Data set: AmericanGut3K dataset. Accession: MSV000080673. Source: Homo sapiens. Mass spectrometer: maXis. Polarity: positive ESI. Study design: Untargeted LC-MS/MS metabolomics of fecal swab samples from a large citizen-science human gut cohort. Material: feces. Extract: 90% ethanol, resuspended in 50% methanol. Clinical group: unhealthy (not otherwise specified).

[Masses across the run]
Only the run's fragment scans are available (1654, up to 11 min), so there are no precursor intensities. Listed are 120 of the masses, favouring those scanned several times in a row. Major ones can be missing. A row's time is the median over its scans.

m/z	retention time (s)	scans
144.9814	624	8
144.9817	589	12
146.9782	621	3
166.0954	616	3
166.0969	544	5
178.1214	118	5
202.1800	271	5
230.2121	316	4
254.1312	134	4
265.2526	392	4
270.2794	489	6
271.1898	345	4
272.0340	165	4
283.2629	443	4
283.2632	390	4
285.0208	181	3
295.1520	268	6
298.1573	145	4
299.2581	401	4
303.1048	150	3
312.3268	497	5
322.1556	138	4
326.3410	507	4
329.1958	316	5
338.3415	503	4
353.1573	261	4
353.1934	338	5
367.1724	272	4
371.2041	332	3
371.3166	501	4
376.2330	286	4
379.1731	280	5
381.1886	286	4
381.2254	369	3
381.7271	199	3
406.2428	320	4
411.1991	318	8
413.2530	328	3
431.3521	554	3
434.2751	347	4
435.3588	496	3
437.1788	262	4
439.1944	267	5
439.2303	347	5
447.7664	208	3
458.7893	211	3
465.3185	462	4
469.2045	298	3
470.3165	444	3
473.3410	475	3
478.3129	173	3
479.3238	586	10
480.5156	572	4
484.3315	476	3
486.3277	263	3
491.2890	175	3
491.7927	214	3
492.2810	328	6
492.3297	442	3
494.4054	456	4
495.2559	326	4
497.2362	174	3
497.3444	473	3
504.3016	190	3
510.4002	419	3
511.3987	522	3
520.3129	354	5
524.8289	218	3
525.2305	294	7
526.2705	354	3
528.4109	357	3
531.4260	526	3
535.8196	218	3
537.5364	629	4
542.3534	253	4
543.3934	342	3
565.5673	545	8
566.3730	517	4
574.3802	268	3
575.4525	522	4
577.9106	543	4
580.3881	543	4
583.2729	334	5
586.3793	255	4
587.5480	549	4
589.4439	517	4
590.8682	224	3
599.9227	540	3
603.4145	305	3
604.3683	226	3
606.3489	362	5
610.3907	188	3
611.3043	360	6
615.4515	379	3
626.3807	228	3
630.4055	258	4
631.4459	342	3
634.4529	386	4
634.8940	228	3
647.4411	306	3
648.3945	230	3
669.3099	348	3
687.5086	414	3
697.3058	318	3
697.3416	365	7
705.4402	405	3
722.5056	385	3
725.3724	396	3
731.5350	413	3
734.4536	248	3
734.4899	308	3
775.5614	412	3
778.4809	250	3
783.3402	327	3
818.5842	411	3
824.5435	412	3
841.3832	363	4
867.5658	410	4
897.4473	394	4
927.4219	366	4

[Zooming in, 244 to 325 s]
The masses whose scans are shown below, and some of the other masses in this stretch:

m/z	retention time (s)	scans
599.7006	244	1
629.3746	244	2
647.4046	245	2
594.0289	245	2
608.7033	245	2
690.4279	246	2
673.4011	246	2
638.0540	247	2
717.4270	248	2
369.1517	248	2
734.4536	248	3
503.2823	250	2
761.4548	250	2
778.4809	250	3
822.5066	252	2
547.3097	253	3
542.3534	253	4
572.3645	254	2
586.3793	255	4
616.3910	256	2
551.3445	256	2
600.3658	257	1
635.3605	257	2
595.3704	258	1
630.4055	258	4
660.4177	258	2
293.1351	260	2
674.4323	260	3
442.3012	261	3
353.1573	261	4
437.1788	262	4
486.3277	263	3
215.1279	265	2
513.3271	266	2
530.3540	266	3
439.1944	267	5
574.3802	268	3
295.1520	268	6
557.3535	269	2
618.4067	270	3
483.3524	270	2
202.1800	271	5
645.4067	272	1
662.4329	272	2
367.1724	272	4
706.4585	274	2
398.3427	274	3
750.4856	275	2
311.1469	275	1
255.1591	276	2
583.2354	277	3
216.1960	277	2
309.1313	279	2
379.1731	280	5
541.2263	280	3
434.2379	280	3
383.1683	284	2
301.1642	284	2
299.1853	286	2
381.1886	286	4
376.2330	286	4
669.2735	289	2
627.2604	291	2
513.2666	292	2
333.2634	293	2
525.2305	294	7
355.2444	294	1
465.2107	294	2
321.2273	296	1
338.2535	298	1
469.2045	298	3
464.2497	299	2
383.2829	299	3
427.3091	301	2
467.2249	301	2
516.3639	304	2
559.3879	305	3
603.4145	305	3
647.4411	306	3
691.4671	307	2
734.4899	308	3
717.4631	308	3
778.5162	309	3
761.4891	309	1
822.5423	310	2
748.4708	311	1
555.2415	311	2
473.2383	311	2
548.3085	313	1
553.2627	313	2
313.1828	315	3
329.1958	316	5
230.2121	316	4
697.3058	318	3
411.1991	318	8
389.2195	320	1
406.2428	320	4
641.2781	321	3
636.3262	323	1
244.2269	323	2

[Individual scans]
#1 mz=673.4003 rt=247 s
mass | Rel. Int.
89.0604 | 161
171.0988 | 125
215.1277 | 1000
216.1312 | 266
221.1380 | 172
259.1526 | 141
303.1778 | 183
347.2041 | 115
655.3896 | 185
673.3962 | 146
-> C31H61O15+; most likely C31H60O15 as [M+H]+. No structure assigned.
Peak formulas, by exact mass:
- 89.0604 = C4H9O2+
- 215.1277 = C11H19O4+
- 221.1380 = C10H21O5+
- 259.1526 = C13H23O5+
- 303.1778 = C15H27O6+
- 347.2041 = C17H31O7+
- 655.3896 = C31H59O14+ loss of H2O
- 673.3962 = C31H61O15+ precursor
Candidates for C31H60O15 [M+H]+, with the chance of each:
- 22% O=C(O)CCCCCCCC(=O)OCCOCCOCCOCCOCCOCCOCCOCCOCCOCCOCCO (in silico)
- 78% not listed

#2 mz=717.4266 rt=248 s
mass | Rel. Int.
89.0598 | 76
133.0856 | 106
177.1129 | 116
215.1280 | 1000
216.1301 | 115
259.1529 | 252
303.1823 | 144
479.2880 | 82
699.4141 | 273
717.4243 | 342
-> C33H65O16+; most likely C33H64O16 as [M+H]+. No structure assigned.
Peak formulas, by exact mass:
- 89.0598 = C4H9O2+
- 215.1280 = C11H19O4+
- 259.1529 = C13H23O5+
- 699.4141 = C33H63O15+ loss of H2O
- 717.4243 = C33H65O16+ precursor
Candidates for C33H64O16 [M+H]+, with the chance of each:
- 21% O=C(O)CCCCCCCC(=O)OCCOCCOCCOCCOCCOCCOCCOCCOCCOCCOCCOCCO (in silico)
- 79% not listed

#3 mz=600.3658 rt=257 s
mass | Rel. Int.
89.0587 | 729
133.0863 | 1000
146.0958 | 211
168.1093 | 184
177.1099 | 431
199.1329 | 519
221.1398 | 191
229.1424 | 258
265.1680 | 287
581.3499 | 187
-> Tentatively HO-PEG14-OH, OCCOCCOCCOCCOCCOCCOCCOCCOCCOCCOCCOCCOCCOCCO or a related isomer (C28H58O15, [M+H-2H2O]+). What was isolated is the M+1 isotope of that ion.

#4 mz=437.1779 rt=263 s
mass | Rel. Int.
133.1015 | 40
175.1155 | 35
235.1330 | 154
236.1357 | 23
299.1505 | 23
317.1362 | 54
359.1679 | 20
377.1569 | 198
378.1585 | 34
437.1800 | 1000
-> C20H30NaO9+; most likely C20H30O9 as [M+Na]+. No structure assigned.
Peak formulas, by exact mass:
- 235.1330 = C14H19O3+
- 377.1569 = C18H26NaO7+ loss of C2H4O2
- 437.1800 = C20H30NaO9+ precursor
Candidates for C20H30O9 [M+Na]+, with the chance of each:
- 11% C=C(CCOC(C)=O)CC1CC(OC(C)=O)C(OC(C)=O)C(CCOC(C)=O)O1
- 9% CC(=O)OC(C)CC(CC(CC1CC2CC(CC(=O)O2)O1)OC(C)=O)OC(C)=O (in silico)
- 5% CC(=O)OC(C)CC(CC(CC1CC(OC(C)=O)C=CO1)OC(C)=O)OC(C)=O (in silico)
- 4% C=CC(CC(COC(C)=O)OC(C)=O)OC(C=C)CC(COC(C)=O)OC(C)=O
- 71% not listed

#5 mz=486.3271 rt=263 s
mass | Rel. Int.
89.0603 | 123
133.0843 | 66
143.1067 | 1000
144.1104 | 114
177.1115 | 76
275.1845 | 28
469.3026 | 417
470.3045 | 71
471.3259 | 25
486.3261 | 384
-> C22H48NO10+; most likely C22H44O10 as [M+NH4]+. No structure assigned.
Peak formulas, by exact mass:
- 89.0603 = C4H9O2+
- 143.1067 = C8H15O2+
- 469.3026 = C22H45O10+ loss of NH3
- 486.3261 = C22H48NO10+ precursor
Candidates for C22H44O10 [M+NH4]+, with the chance of each:
- 45% CCCCCC(=O)OCCOCCOCCOCCOCCOCCOCCOCCO
- 55% not listed

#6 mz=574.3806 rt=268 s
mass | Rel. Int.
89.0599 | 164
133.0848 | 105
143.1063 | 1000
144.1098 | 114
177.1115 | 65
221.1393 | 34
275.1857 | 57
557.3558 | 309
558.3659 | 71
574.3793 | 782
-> Tentatively CCCCCC(=O)OCCOCCOCCOCCOCCOCCOCCOCCOCCOCCO (C26H52O12, [M+NH4]+). Class: Fatty Acyls.
Peak formulas, by exact mass:
- 89.0599 = C4H9O2+
- 143.1063 = C8H15O2+
- 275.1857 = C14H27O5+
- 574.3793 = C26H56NO12+ precursor
Candidates for C26H52O12 [M+NH4]+, with the chance of each:
- 69% CCCCCC(=O)OCCOCCOCCOCCOCCOCCOCCOCCOCCOCCO
- 4% CCC(C)(C)C(=O)OCCOCCOCCOCCOCCOCCOCCOCCOCCOCCO
- 27% not listed

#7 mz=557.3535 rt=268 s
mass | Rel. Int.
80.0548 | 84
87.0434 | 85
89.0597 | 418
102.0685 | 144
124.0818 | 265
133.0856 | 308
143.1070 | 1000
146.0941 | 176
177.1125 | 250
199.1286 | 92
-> Comes out with scan 6, and the two masses fit one molecule, C26H52O12, as [M+NH4]+ there and [M+H]+ here. So this ion is probably C26H53O12+.
Peak formulas, by exact mass:
- 87.0434 = C4H7O2+
- 89.0597 = C4H9O2+
- 143.1070 = C8H15O2+
Candidates for C26H52O12 [M+H]+, with the chance of each:
- 35% CCCCCC(=O)OCCOCCOCCOCCOCCOCCOCCOCCOCCOCCO
- 65% not listed

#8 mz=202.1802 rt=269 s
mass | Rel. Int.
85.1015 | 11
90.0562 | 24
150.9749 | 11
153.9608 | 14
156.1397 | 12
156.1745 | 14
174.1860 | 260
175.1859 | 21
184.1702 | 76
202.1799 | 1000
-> C11H24NO2+; most likely C11H23NO2 as [M+H]+. No structure assigned.
Peak formulas, by exact mass:
- 85.1015 = C6H13+
- 156.1745 = C10H22N+ loss of CH2O2
- 174.1860 = C10H24NO+ loss of CO
- 184.1702 = C11H22NO+ loss of H2O
- 202.1799 = C11H24NO2+ precursor
Candidates for C11H23NO2 [M+H]+, with the chance of each:
- 18% CCCCCCCCN(C=O)CCO (in silico)
- 82% not listed

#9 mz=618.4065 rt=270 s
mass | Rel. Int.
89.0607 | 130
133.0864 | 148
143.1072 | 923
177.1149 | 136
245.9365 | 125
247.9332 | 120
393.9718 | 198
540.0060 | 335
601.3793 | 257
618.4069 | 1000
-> C28H60NO13+; most likely C28H56O13 as [M+NH4]+. No structure assigned.
Peak formulas, by exact mass:
- 143.1072 = C8H15O2+
- 601.3793 = C28H57O13+ loss of NH3
- 618.4069 = C28H60NO13+ precursor
Candidates for C28H56O13 [M+NH4]+, with the chance of each:
- 50% CCCCCC(=O)OCCOCCOCCOCCOCCOCCOCCOCCOCCOCCOCCO
- 10% CCC(C)(C)C(=O)OCCOCCOCCOCCOCCOCCOCCOCCOCCOCCOCCO
- 40% not listed

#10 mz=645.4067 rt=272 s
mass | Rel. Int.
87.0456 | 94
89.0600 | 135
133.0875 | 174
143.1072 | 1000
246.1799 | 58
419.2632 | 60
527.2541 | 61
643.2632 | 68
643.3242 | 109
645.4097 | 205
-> Composition C30H61O14+; not identified further.
Peak formulas, by exact mass:
- 89.0600 = C4H9O2+
- 143.1072 = C8H15O2+
- 645.4097 = C30H61O14+ precursor

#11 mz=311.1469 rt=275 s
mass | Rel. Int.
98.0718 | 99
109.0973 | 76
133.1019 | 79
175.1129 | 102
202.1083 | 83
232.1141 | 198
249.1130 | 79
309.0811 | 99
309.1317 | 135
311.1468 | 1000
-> Tentative composition C14H24NaO6+. This scan alone may not settle the call.

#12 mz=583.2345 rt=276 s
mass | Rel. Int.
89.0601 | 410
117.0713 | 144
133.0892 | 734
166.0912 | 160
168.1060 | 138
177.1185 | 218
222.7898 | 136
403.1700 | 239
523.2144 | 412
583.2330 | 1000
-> Precursor loses C2H4O2 to 523.2144, C6H12O6 to 403.1700. Fragments with one fitting formula: 89.0601 C4H9O2+. No confident formula. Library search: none.

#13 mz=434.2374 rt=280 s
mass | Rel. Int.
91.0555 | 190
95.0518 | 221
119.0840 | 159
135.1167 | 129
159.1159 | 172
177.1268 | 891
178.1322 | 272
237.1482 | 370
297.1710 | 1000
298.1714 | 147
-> Composition C20H36NO9+; not identified further.
Peak formulas, by exact mass:
- 135.1167 = C10H15+
- 159.1159 = C12H15+
- 177.1268 = C12H17O+
- 237.1482 = C14H21O3+
- 297.1710 = C19H23NO2+•

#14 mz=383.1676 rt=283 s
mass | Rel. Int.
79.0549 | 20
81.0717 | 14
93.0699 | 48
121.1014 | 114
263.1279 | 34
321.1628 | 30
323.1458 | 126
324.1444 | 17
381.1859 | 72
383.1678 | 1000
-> C17H28NaO8+; most likely C17H28O8 as [M+Na]+. No structure assigned. Class: Carboxylic acids and derivatives.
Peak formulas, by exact mass:
- 79.0549 = C6H7+
- 93.0699 = C7H9+
- 121.1014 = C9H13+
- 263.1279 = C15H19O4+
- 323.1458 = C15H24NaO6+ loss of C2H4O2
- 383.1678 = C17H28NaO8+ precursor

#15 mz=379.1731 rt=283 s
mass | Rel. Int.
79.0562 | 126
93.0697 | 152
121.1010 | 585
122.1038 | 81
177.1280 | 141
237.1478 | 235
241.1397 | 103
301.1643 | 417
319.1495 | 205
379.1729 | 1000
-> C18H28NaO7+; most likely C18H28O7 as [M+Na]+. No structure assigned.
Peak formulas, by exact mass:
- 93.0697 = C7H9+
- 121.1010 = C9H13+
- 177.1280 = C12H17O+
- 237.1478 = C14H21O3+
- 241.1397 = C11H22NaO4+
- 301.1643 = C15H25O6+ loss of C3H3NaO
- 319.1495 = C16H24NaO5+ loss of C2H4O2
- 379.1729 = C18H28NaO7+ precursor

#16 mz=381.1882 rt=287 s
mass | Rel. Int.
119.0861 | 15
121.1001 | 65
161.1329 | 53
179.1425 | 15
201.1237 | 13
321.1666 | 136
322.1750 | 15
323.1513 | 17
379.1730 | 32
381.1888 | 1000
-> C18H30NaO7+; most likely C18H30O7 as [M+Na]+. No structure assigned.
Peak formulas, by exact mass:
- 119.0861 = C9H11+
- 121.1001 = C9H13+
- 161.1329 = C12H17+
- 179.1425 = C12H19O+
- 201.1237 = C12H18NaO+
- 321.1666 = C16H26NaO5+ loss of C2H4O2
- 381.1888 = C18H30NaO7+ precursor

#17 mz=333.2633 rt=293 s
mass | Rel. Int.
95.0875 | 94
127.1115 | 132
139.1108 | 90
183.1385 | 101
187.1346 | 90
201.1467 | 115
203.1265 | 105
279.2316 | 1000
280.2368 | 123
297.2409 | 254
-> C18H37O5+; most likely C18H36O5 as [M+H]+. No structure assigned. Class: Fatty Acyls.
Peak formulas, by exact mass:
- 127.1115 = C8H15O+
- 139.1108 = C9H15O+
- 183.1385 = C11H19O2+
- 203.1265 = C10H19O4+
- 279.2316 = C18H31O2+ loss of 3 H2O
- 297.2409 = C18H33O3+ loss of 2 H2O
Candidates for C18H36O5 [M+H]+, with the chance of each:
- 9% 10,11,12-trihydroxyoctadecanoic acid, CCCCCCC(O)C(O)C(O)CCCCCCCCC(=O)O
- 4% 9,11,12-trihydroxyoctadecanoic acid, CCCCCCC(O)C(O)CC(O)CCCCCCCC(=O)O
- 4% 9,10,12-trihydroxyoctadecanoic acid, CCCCCCC(O)CC(O)C(O)CCCCCCCC(=O)O
- 3% Isophloionolic acid, O=C(O)CCCCCCCC(O)C(O)CCCCCCCCO
- 80% not listed

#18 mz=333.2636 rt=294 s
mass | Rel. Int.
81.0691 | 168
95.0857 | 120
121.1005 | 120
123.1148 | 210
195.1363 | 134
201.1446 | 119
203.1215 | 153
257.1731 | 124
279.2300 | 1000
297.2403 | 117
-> C18H37O5+; most likely C18H36O5 as [M+H]+. No structure assigned. Class: Fatty Acyls.
Peak formulas, by exact mass:
- 81.0691 = C6H9+
- 95.0857 = C7H11+
- 121.1005 = C9H13+
- 279.2300 = C18H31O2+ loss of 3 H2O
- 297.2403 = C18H33O3+ loss of 2 H2O

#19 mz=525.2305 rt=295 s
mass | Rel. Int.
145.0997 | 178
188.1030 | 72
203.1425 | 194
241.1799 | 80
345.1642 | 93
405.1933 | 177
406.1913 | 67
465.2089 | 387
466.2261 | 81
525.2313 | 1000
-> Tentative composition C24H38NaO11+. This scan alone may not settle the call.
Peak formulas, by exact mass:
- 203.1425 = C14H19O+
- 241.1799 = C14H25O3+
- 465.2089 = C22H34NaO9+ loss of C2H4O2
- 525.2313 = C24H38NaO11+ precursor

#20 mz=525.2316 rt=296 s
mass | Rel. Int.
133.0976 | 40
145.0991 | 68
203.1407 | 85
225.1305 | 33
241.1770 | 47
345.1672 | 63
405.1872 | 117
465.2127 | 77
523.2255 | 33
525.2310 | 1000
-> Tentative composition C24H38NaO11+.
Peak formulas, by exact mass:
- 203.1407 = C12H20NaO+
- 241.1770 = C12H26NaO3+
- 345.1672 = C18H26NaO5+
- 405.1872 = C20H30NaO7+
- 465.2127 = C24H33O9+
- 525.2310 = C24H38NaO11+ precursor

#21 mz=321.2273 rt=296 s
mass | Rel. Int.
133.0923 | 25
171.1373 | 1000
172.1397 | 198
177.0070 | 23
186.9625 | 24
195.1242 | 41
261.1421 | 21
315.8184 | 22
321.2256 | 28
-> [M+H]+ of C16H32O6, probably 2-[2-[2-(2-hydroxyethoxy)ethoxy]ethoxy]ethyl octanoate, CCCCCCCC(=O)OCCOCCOCCOCCO. This scan alone may not settle the call.
Peak formulas, by exact mass:
- 171.1373 = C10H19O2+ (piece *CCOC(=O)CCCCCCC)
- 321.2256 = C16H33O6+ precursor
Candidates for C16H32O6 [M+H]+, with the chance of each:
- 74% 2-[2-[2-(2-hydroxyethoxy)ethoxy]ethoxy]ethyl octanoate, CCCCCCCC(=O)OCCOCCOCCOCCO
- 26% not listed

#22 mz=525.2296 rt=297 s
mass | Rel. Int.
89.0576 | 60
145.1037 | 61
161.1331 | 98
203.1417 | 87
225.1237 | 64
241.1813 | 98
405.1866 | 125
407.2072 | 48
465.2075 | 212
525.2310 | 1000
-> Tentative composition C24H38NaO11+.

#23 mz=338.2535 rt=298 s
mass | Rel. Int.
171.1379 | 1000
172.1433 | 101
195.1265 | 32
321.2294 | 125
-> Comes out with scan 21, and the two masses fit one molecule, C16H32O6, as [M+H]+ there and [M+NH4]+ here. The ion is then C16H36NO6+.
Peak formulas, by exact mass:
- 171.1379 = C10H19O2+

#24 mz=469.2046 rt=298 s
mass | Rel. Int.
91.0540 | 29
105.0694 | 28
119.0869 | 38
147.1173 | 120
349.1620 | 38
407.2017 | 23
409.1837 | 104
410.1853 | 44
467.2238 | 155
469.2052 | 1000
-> Tentative composition C21H34NaO10+. This scan alone may not settle the call.
Peak formulas, by exact mass:
- 91.0540 = C7H7+
- 105.0694 = C8H9+
- 147.1173 = C11H15+
- 407.2017 = C20H32NaO7+ loss of CH2O3
- 469.2052 = C21H34NaO10+ precursor

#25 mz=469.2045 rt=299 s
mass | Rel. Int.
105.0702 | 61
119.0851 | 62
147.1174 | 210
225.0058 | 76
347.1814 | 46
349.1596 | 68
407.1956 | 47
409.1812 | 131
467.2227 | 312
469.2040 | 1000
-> Tentative composition C21H34NaO10+. This scan alone may not settle the call.
Peak formulas, by exact mass:
- 105.0702 = C8H9+
- 119.0851 = C9H11+
- 147.1174 = C11H15+
- 347.1814 = C18H28NaO5+
- 349.1596 = C17H26NaO6+
- 409.1812 = C19H30NaO8+ loss of C2H4O2
- 469.2040 = C21H34NaO10+ precursor

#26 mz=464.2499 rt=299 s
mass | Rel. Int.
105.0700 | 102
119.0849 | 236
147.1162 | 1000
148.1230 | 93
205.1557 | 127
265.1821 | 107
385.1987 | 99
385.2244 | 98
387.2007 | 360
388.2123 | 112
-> Tentative composition C21H38NO10+.
Peak formulas, by exact mass:
- 105.0700 = C8H9+
- 119.0849 = C9H11+
- 147.1162 = C11H15+
- 265.1821 = C19H23N+•
- 387.2007 = C19H31O8+ loss of C2H7NO2

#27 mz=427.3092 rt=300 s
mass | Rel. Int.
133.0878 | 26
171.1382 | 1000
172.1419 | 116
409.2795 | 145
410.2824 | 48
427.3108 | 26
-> Fragments with one fitting formula: 171.1382 C10H19O2+. Formula candidates: C22H43N4O2S+ 0.24. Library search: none.

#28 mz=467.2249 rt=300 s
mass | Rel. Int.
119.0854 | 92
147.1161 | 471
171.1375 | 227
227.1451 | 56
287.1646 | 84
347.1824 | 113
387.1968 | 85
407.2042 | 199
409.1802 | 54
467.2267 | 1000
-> Tentative composition C22H36NaO9+. This scan alone may not settle the call.
Peak formulas, by exact mass:
- 119.0854 = C9H11+
- 147.1161 = C11H15+
- 171.1375 = C10H19O2+
- 387.1968 = C17H32NaO8+ loss of C5H4O
- 407.2042 = C20H32NaO7+ loss of C2H4O2
- 409.1802 = C19H30NaO8+ loss of C3H6O
- 467.2267 = C22H36NaO9+ precursor

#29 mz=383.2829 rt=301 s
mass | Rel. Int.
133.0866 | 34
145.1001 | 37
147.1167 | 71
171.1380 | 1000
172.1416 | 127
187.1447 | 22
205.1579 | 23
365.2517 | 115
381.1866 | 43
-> Fragments with one fitting formula: 171.1380 C10H19O2+, 147.1167 C11H15+. No confident formula. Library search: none.

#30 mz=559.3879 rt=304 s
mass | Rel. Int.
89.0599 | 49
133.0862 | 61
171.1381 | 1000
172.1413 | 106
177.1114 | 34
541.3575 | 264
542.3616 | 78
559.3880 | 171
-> Fragments with one fitting formula: 171.1381 C10H19O2+. No confident formula. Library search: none.

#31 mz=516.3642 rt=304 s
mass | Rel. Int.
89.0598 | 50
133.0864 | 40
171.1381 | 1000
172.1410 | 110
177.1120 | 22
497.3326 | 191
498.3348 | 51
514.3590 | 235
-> Fragments with one fitting formula: 171.1381 C10H19O2+, 89.0598 C4H9O2+. No confident formula. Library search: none.

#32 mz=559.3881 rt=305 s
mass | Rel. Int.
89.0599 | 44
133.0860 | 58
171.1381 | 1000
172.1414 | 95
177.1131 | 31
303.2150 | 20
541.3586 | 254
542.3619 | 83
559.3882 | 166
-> Fragments with one fitting formula: 171.1381 C10H19O2+. No confident formula. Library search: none.

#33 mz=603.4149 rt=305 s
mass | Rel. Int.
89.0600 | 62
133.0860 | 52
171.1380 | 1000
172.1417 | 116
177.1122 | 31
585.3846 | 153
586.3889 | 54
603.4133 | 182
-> Fragments with one fitting formula: 171.1380 C10H19O2+, 89.0600 C4H9O2+. No confident formula. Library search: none.

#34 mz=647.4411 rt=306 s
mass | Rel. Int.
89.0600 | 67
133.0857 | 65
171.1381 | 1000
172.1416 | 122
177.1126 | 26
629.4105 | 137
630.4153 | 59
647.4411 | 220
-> Fragments with one fitting formula: 171.1381 C10H19O2+, 89.0600 C4H9O2+. No confident formula. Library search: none.

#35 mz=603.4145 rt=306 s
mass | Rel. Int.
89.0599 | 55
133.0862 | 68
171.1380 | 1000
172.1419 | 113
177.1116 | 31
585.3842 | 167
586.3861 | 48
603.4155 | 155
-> Fragments with one fitting formula: 171.1380 C10H19O2+, 89.0599 C4H9O2+. No confident formula. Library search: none.

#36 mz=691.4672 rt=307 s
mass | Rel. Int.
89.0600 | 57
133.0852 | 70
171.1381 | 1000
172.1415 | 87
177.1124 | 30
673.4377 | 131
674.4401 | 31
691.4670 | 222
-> Tentatively CCCCCCCC(=O)OCCOCCOCCOCCOCCOCCOCCOCCOCCOCCOCCOCCO (C32H64O14, [M+NH4]+). What was isolated is the M+1 isotope of that ion.

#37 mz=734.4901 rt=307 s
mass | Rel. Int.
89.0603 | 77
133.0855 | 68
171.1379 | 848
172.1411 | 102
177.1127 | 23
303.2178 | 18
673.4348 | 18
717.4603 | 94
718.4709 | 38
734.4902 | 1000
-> [M+NH4]+ of C34H68O15, probably CCCCCCCC(=O)OCCOCCOCCOCCOCCOCCOCCOCCOCCOCCOCCOCCOCCO.
Peak formulas, by exact mass:
- 89.0603 = C4H9O2+ (piece *CCOCCO)
- 171.1379 = C10H19O2+ (piece *CCOC(=O)CCCCCCC)
- 717.4603 = C34H69O15+ loss of NH3
- 734.4902 = C34H72NO15+ precursor
Candidates for C34H68O15 [M+NH4]+, with the chance of each:
- 74% CCCCCCCC(=O)OCCOCCOCCOCCOCCOCCOCCOCCOCCOCCOCCOCCOCCO
- 4% CCCCC(CC)C(=O)OCCOCCOCCOCCOCCOCCOCCOCCOCCOCCOCCOCCOCCO
- 22% not listed

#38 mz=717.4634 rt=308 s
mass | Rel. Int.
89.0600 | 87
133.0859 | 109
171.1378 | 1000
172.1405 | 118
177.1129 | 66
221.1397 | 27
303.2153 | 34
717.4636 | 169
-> Appears at about the same time as scan 37, and together they fit one molecule, C34H68O15, as [M+NH4]+ there and [M+H]+ here. [M+H]+ of C34H68O15, probably CCCCCCCC(=O)OCCOCCOCCOCCOCCOCCOCCOCCOCCOCCOCCOCCOCCO. Class: Fatty Acyls.
Peak formulas, by exact mass:
- 89.0600 = C4H9O2+ (piece *CCOCCO)
- 171.1378 = C10H19O2+ (piece *CCOC(=O)CCCCCCC)
- 717.4636 = C34H69O15+ precursor
Candidates for C34H68O15 [M+H]+, with the chance of each:
- 75% CCCCCCCC(=O)OCCOCCOCCOCCOCCOCCOCCOCCOCCOCCOCCOCCOCCO
- 25% not listed

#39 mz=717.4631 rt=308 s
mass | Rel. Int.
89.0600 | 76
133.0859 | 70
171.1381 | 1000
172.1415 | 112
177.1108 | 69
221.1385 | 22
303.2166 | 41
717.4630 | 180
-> Appears at about the same time as scan 37, and the two masses fit one molecule, C34H68O15, as [M+NH4]+ there and [M+H]+ here. [M+H]+ of C34H68O15, probably CCCCCCCC(=O)OCCOCCOCCOCCOCCOCCOCCOCCOCCOCCOCCOCCOCCO.
Peak formulas, by exact mass:
- 89.0600 = C4H9O2+ (piece *CCOCCO)
- 171.1381 = C10H19O2+ (piece *CCOC(=O)CCCCCCC)
- 303.2166 = C16H31O5+ (piece *CCOCCOCCOCCOC(=O)CCCCCCC)
- 717.4630 = C34H69O15+ precursor
Candidates for C34H68O15 [M+H]+, with the chance of each:
- 75% CCCCCCCC(=O)OCCOCCOCCOCCOCCOCCOCCOCCOCCOCCOCCOCCOCCO
- 25% not listed

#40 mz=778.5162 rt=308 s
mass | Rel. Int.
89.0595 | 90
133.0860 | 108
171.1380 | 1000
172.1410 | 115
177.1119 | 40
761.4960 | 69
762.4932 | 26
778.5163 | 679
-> [M+NH4]+ of C36H72O16, probably CCCCCCCC(=O)OCCOCCOCCOCCOCCOCCOCCOCCOCCOCCOCCOCCOCCOCCO. Class: Fatty Acyls.
Peak formulas, by exact mass:
- 89.0595 = C4H9O2+ (piece *CCOCCO)
- 171.1380 = C10H19O2+ (piece *CCOC(=O)CCCCCCC)
- 778.5163 = C36H76NO16+ precursor
Candidates for C36H72O16 [M+NH4]+, with the chance of each:
- 72% CCCCCCCC(=O)OCCOCCOCCOCCOCCOCCOCCOCCOCCOCCOCCOCCOCCOCCO
- 4% CCCCC(CC)C(=O)OCCOCCOCCOCCOCCOCCOCCOCCOCCOCCOCCOCCOCCOCCO
- 24% not listed

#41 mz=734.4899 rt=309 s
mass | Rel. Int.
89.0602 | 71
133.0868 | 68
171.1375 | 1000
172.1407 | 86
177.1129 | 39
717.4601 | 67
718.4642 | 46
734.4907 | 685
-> [M+NH4]+ of C34H68O15, probably CCCCCCCC(=O)OCCOCCOCCOCCOCCOCCOCCOCCOCCOCCOCCOCCOCCO. Class: Fatty Acyls.
Peak formulas, by exact mass:
- 89.0602 = C4H9O2+ (piece *CCOCCO)
- 171.1375 = C10H19O2+ (piece *CCOC(=O)CCCCCCC)
- 717.4601 = C34H69O15+ loss of NH3
- 734.4907 = C34H72NO15+ precursor
Candidates for C34H68O15 [M+NH4]+, with the chance of each:
- 74% CCCCCCCC(=O)OCCOCCOCCOCCOCCOCCOCCOCCOCCOCCOCCOCCOCCO
- 4% CCCCC(CC)C(=O)OCCOCCOCCOCCOCCOCCOCCOCCOCCOCCOCCOCCOCCO
- 22% not listed

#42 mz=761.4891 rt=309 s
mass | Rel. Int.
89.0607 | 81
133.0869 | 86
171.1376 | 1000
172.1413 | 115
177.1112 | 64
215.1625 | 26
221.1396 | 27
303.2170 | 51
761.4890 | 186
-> Comes out with scan 40, and the two masses fit one molecule, C36H72O16, as [M+NH4]+ there and [M+H]+ here. Tentatively CCCCCCCC(=O)OCCOCCOCCOCCOCCOCCOCCOCCOCCOCCOCCOCCOCCOCCO (C36H72O16, [M+H]+).
Peak formulas, by exact mass:
- 171.1376 = C10H19O2+
- 303.2170 = C16H31O5+
- 761.4890 = C36H73O16+ precursor
Candidates for C36H72O16 [M+H]+, with the chance of each:
- 70% CCCCCCCC(=O)OCCOCCOCCOCCOCCOCCOCCOCCOCCOCCOCCOCCOCCOCCO
- 6% CCCCC(CC)C(=O)OCCOCCOCCOCCOCCOCCOCCOCCOCCOCCOCCOCCOCCOCCO
- 24% not listed

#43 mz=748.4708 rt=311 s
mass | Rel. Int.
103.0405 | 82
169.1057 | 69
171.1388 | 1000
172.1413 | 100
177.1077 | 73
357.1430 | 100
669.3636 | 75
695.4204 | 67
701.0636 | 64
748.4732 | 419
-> Composition C34H70NO16+; not identified further. This scan alone may not settle the call.

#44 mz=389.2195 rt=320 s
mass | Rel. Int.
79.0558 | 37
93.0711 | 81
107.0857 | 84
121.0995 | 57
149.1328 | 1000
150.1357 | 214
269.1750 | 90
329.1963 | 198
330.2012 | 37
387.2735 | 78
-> Precursor loses C2H4O2 to 329.1963. Fragments with one fitting formula: 149.1328 C11H17+, 107.0857 C8H11+. No confident formula. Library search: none.

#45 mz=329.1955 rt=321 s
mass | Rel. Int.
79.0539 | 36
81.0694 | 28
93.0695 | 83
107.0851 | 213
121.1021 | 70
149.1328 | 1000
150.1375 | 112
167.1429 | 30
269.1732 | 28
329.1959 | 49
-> C17H29O6+; most likely C17H28O6 as [M+H]+. No structure assigned.
Peak formulas, by exact mass:
- 93.0695 = C7H9+
- 107.0851 = C8H11+
- 149.1328 = C11H17+
- 329.1959 = C17H29O6+ precursor

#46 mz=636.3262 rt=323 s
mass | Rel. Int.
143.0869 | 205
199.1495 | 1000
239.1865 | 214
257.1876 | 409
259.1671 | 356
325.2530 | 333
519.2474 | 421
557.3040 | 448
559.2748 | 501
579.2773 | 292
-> No confident formula. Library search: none.

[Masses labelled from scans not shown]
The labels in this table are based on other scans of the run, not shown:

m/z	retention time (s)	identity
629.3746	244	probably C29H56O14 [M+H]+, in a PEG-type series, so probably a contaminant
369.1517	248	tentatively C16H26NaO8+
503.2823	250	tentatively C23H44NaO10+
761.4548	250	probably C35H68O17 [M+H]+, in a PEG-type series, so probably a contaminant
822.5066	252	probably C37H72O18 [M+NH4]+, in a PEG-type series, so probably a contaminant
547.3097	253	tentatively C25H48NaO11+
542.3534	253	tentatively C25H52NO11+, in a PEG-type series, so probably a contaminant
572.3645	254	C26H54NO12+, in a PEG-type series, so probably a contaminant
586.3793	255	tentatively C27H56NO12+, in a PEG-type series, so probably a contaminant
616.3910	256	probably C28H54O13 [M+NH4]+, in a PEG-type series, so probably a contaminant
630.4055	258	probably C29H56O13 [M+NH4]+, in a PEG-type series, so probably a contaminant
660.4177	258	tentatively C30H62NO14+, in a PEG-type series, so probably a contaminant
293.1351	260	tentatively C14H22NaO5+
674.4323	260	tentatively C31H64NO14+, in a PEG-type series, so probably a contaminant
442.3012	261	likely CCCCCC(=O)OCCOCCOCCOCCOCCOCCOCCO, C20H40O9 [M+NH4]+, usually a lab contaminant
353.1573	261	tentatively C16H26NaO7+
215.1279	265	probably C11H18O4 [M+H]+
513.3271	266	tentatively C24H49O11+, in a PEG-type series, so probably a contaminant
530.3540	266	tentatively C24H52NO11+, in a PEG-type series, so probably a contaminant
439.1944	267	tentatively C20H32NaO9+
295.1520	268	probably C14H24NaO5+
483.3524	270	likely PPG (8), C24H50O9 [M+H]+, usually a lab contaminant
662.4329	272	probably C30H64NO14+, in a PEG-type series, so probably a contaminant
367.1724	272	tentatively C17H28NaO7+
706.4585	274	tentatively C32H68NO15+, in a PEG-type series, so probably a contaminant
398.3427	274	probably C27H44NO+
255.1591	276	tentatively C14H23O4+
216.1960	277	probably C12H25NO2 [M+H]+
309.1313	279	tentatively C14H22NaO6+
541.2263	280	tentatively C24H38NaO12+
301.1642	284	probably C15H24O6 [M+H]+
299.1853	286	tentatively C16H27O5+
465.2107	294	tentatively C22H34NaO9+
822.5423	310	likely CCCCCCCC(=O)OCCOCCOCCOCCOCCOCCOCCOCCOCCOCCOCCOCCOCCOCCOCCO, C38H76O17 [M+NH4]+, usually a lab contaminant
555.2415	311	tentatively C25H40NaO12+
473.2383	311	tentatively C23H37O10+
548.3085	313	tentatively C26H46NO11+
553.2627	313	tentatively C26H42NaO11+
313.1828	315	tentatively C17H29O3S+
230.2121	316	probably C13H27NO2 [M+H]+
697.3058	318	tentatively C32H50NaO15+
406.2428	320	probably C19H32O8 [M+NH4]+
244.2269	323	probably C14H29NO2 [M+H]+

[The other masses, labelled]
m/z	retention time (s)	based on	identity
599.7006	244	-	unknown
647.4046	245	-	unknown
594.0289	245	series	likely a PEG-type polymer or detergent, in a series with steps of C2H4O
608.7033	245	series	likely a PEG-type polymer or detergent, in a series with steps of C2H4O
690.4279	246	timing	probably [M+NH4]+ of the molecule that gives 673.4011 (C31H60O15), in a PEG-type series, so probably a contaminant
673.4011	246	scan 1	probably C31H60O15 [M+H]+, in a PEG-type series, so probably a contaminant
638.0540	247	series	likely a PEG-type polymer or detergent, in a series with steps of C2H4O
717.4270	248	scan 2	probably C33H64O16 [M+H]+, in a PEG-type series, so probably a contaminant
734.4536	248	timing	probably [M+NH4]+ of the molecule that gives 717.4270 (C33H64O16), in a PEG-type series, so probably a contaminant
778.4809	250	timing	probably [M+NH4]+ of the molecule that gives 761.4548 (C35H68O17), in a PEG-type series, so probably a contaminant
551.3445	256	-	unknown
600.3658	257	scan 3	perhaps an isotope peak of C28H55O13+
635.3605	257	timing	probably [M+Na]+ of the molecule that gives 630.4055 (C29H56O13), in a PEG-type series, so probably a contaminant
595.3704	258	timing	probably [M+H-H2O]+ of the molecule that gives 630.4055 (C29H56O13), in a PEG-type series, so probably a contaminant
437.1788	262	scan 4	probably C20H30O9 [M+Na]+
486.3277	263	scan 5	probably C22H44O10 [M+NH4]+, in a PEG-type series, so probably a contaminant
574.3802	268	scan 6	tentatively CCCCCC(=O)OCCOCCOCCOCCOCCOCCOCCOCCOCCOCCO, C26H52O12 [M+NH4]+, usually a lab contaminant
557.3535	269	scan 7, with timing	probably [M+H]+ of the molecule that gives 574.3802 (tentatively CCCCCC(=O)OCCOCCOCCOCCOCCOCCOCCOCCOCCOCCO), usually a lab contaminant
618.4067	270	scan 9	probably C28H56O13 [M+NH4]+, in a PEG-type series, so probably a contaminant
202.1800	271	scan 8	probably C11H23NO2 [M+H]+
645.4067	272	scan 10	C30H61O14+, in a PEG-type series, so probably a contaminant
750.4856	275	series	likely a PEG-type polymer or detergent, in a series with steps of C2H4O
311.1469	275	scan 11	tentatively C14H24NaO6+
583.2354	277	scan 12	unknown
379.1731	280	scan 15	probably C18H28O7 [M+Na]+
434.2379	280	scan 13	C20H36NO9+
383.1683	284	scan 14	probably C17H28O8 [M+Na]+
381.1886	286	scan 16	probably C18H30O7 [M+Na]+
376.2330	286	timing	probably [M+NH4]+ of the molecule that gives 381.1886 (C18H30O7)
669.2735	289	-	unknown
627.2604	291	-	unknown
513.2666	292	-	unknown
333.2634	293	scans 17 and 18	probably C18H36O5 [M+H]+
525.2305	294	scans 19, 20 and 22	tentatively C24H38NaO11+
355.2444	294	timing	probably [M+Na]+ of the molecule that gives 333.2634 (C18H36O5)
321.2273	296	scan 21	likely 2-[2-[2-(2-hydroxyethoxy)ethoxy]ethoxy]ethyl octanoate, C16H32O6 [M+H]+, usually a lab contaminant
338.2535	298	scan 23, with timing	probably [M+NH4]+ of the molecule that gives 321.2273 (C16H32O6), usually a lab contaminant
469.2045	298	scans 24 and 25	tentatively C21H34NaO10+
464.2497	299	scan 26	tentatively C21H38NO10+
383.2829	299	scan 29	unknown
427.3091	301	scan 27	unknown
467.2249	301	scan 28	tentatively C22H36NaO9+
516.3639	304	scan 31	unknown
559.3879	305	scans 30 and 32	unknown
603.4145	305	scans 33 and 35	unknown
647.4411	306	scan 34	unknown
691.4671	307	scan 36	perhaps an isotope peak of C32H68NO14+
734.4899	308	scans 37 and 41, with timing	probably [M+NH4]+ of the molecule that gives 717.4631 (C34H68O15), usually a lab contaminant
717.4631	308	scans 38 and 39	likely CCCCCCCC(=O)OCCOCCOCCOCCOCCOCCOCCOCCOCCOCCOCCOCCOCCO, C34H68O15 [M+H]+, usually a lab contaminant
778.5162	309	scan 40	likely CCCCCCCC(=O)OCCOCCOCCOCCOCCOCCOCCOCCOCCOCCOCCOCCOCCOCCO, C36H72O16 [M+NH4]+, usually a lab contaminant
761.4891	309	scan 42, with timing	probably [M+H]+ of the molecule that gives 778.5162 (C36H72O16), usually a lab contaminant
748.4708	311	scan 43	probably C34H70NO16+
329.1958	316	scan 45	probably C17H28O6 [M+H]+
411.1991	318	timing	probably [M+Na]+ of the molecule that gives 406.2428 (C19H32O8)
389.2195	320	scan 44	unknown
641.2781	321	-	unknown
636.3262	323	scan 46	unknown

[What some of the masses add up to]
- At 246 s, 2 masses probably come from one molecule, C31H60O15, in a PEG-type series, so probably a contaminant: 673.4011 [M+H]+ and 690.4279 [M+NH4]+.
- At 248 s, 2 masses probably come from one molecule, C33H64O16, in a PEG-type series, so probably a contaminant: 717.4270 [M+H]+ and 734.4536 [M+NH4]+.
- At 250 s, 2 masses probably come from one molecule, C35H68O17, in a PEG-type series, so probably a contaminant: 761.4548 [M+H]+ and 778.4809 [M+NH4]+.
- At 258 s, 3 masses probably come from one molecule, C29H56O13, in a PEG-type series, so probably a contaminant: 630.4055 [M+NH4]+, 635.3605 [M+Na]+ and 595.3704 [M+H-H2O]+.
- At 268 s, 2 masses probably come from one molecule, tentatively CCCCCC(=O)OCCOCCOCCOCCOCCOCCOCCOCCOCCOCCO (C26H52O12), usually a lab contaminant: 574.3802 [M+NH4]+ and 557.3535 [M+H]+.
- At 286 s, 2 masses probably come from one molecule, C18H30O7: 381.1886 [M+Na]+ and 376.2330 [M+NH4]+.
- At 293 s, 2 masses probably come from one molecule, C18H36O5: 333.2634 [M+H]+ and 355.2444 [M+Na]+.
- At 296 s, 2 masses probably come from one molecule, likely 2-[2-[2-(2-hydroxyethoxy)ethoxy]ethoxy]ethyl octanoate (C16H32O6), usually a lab contaminant: 321.2273 [M+H]+ and 338.2535 [M+NH4]+.
- At 308 s, 2 masses probably come from one molecule, likely CCCCCCCC(=O)OCCOCCOCCOCCOCCOCCOCCOCCOCCOCCOCCOCCOCCO (C34H68O15), usually a lab contaminant: 717.4631 [M+H]+ and 734.4899 [M+NH4]+.
- At 309 s, 2 masses probably come from one molecule, likely CCCCCCCC(=O)OCCOCCOCCOCCOCCOCCOCCOCCOCCOCCOCCOCCOCCOCCO (C36H72O16), usually a lab contaminant: 778.5162 [M+NH4]+ and 761.4891 [M+H]+.
- At 320 s, 2 masses probably come from one molecule, C19H32O8: 406.2428 [M+NH4]+ and 411.1991 [M+Na]+.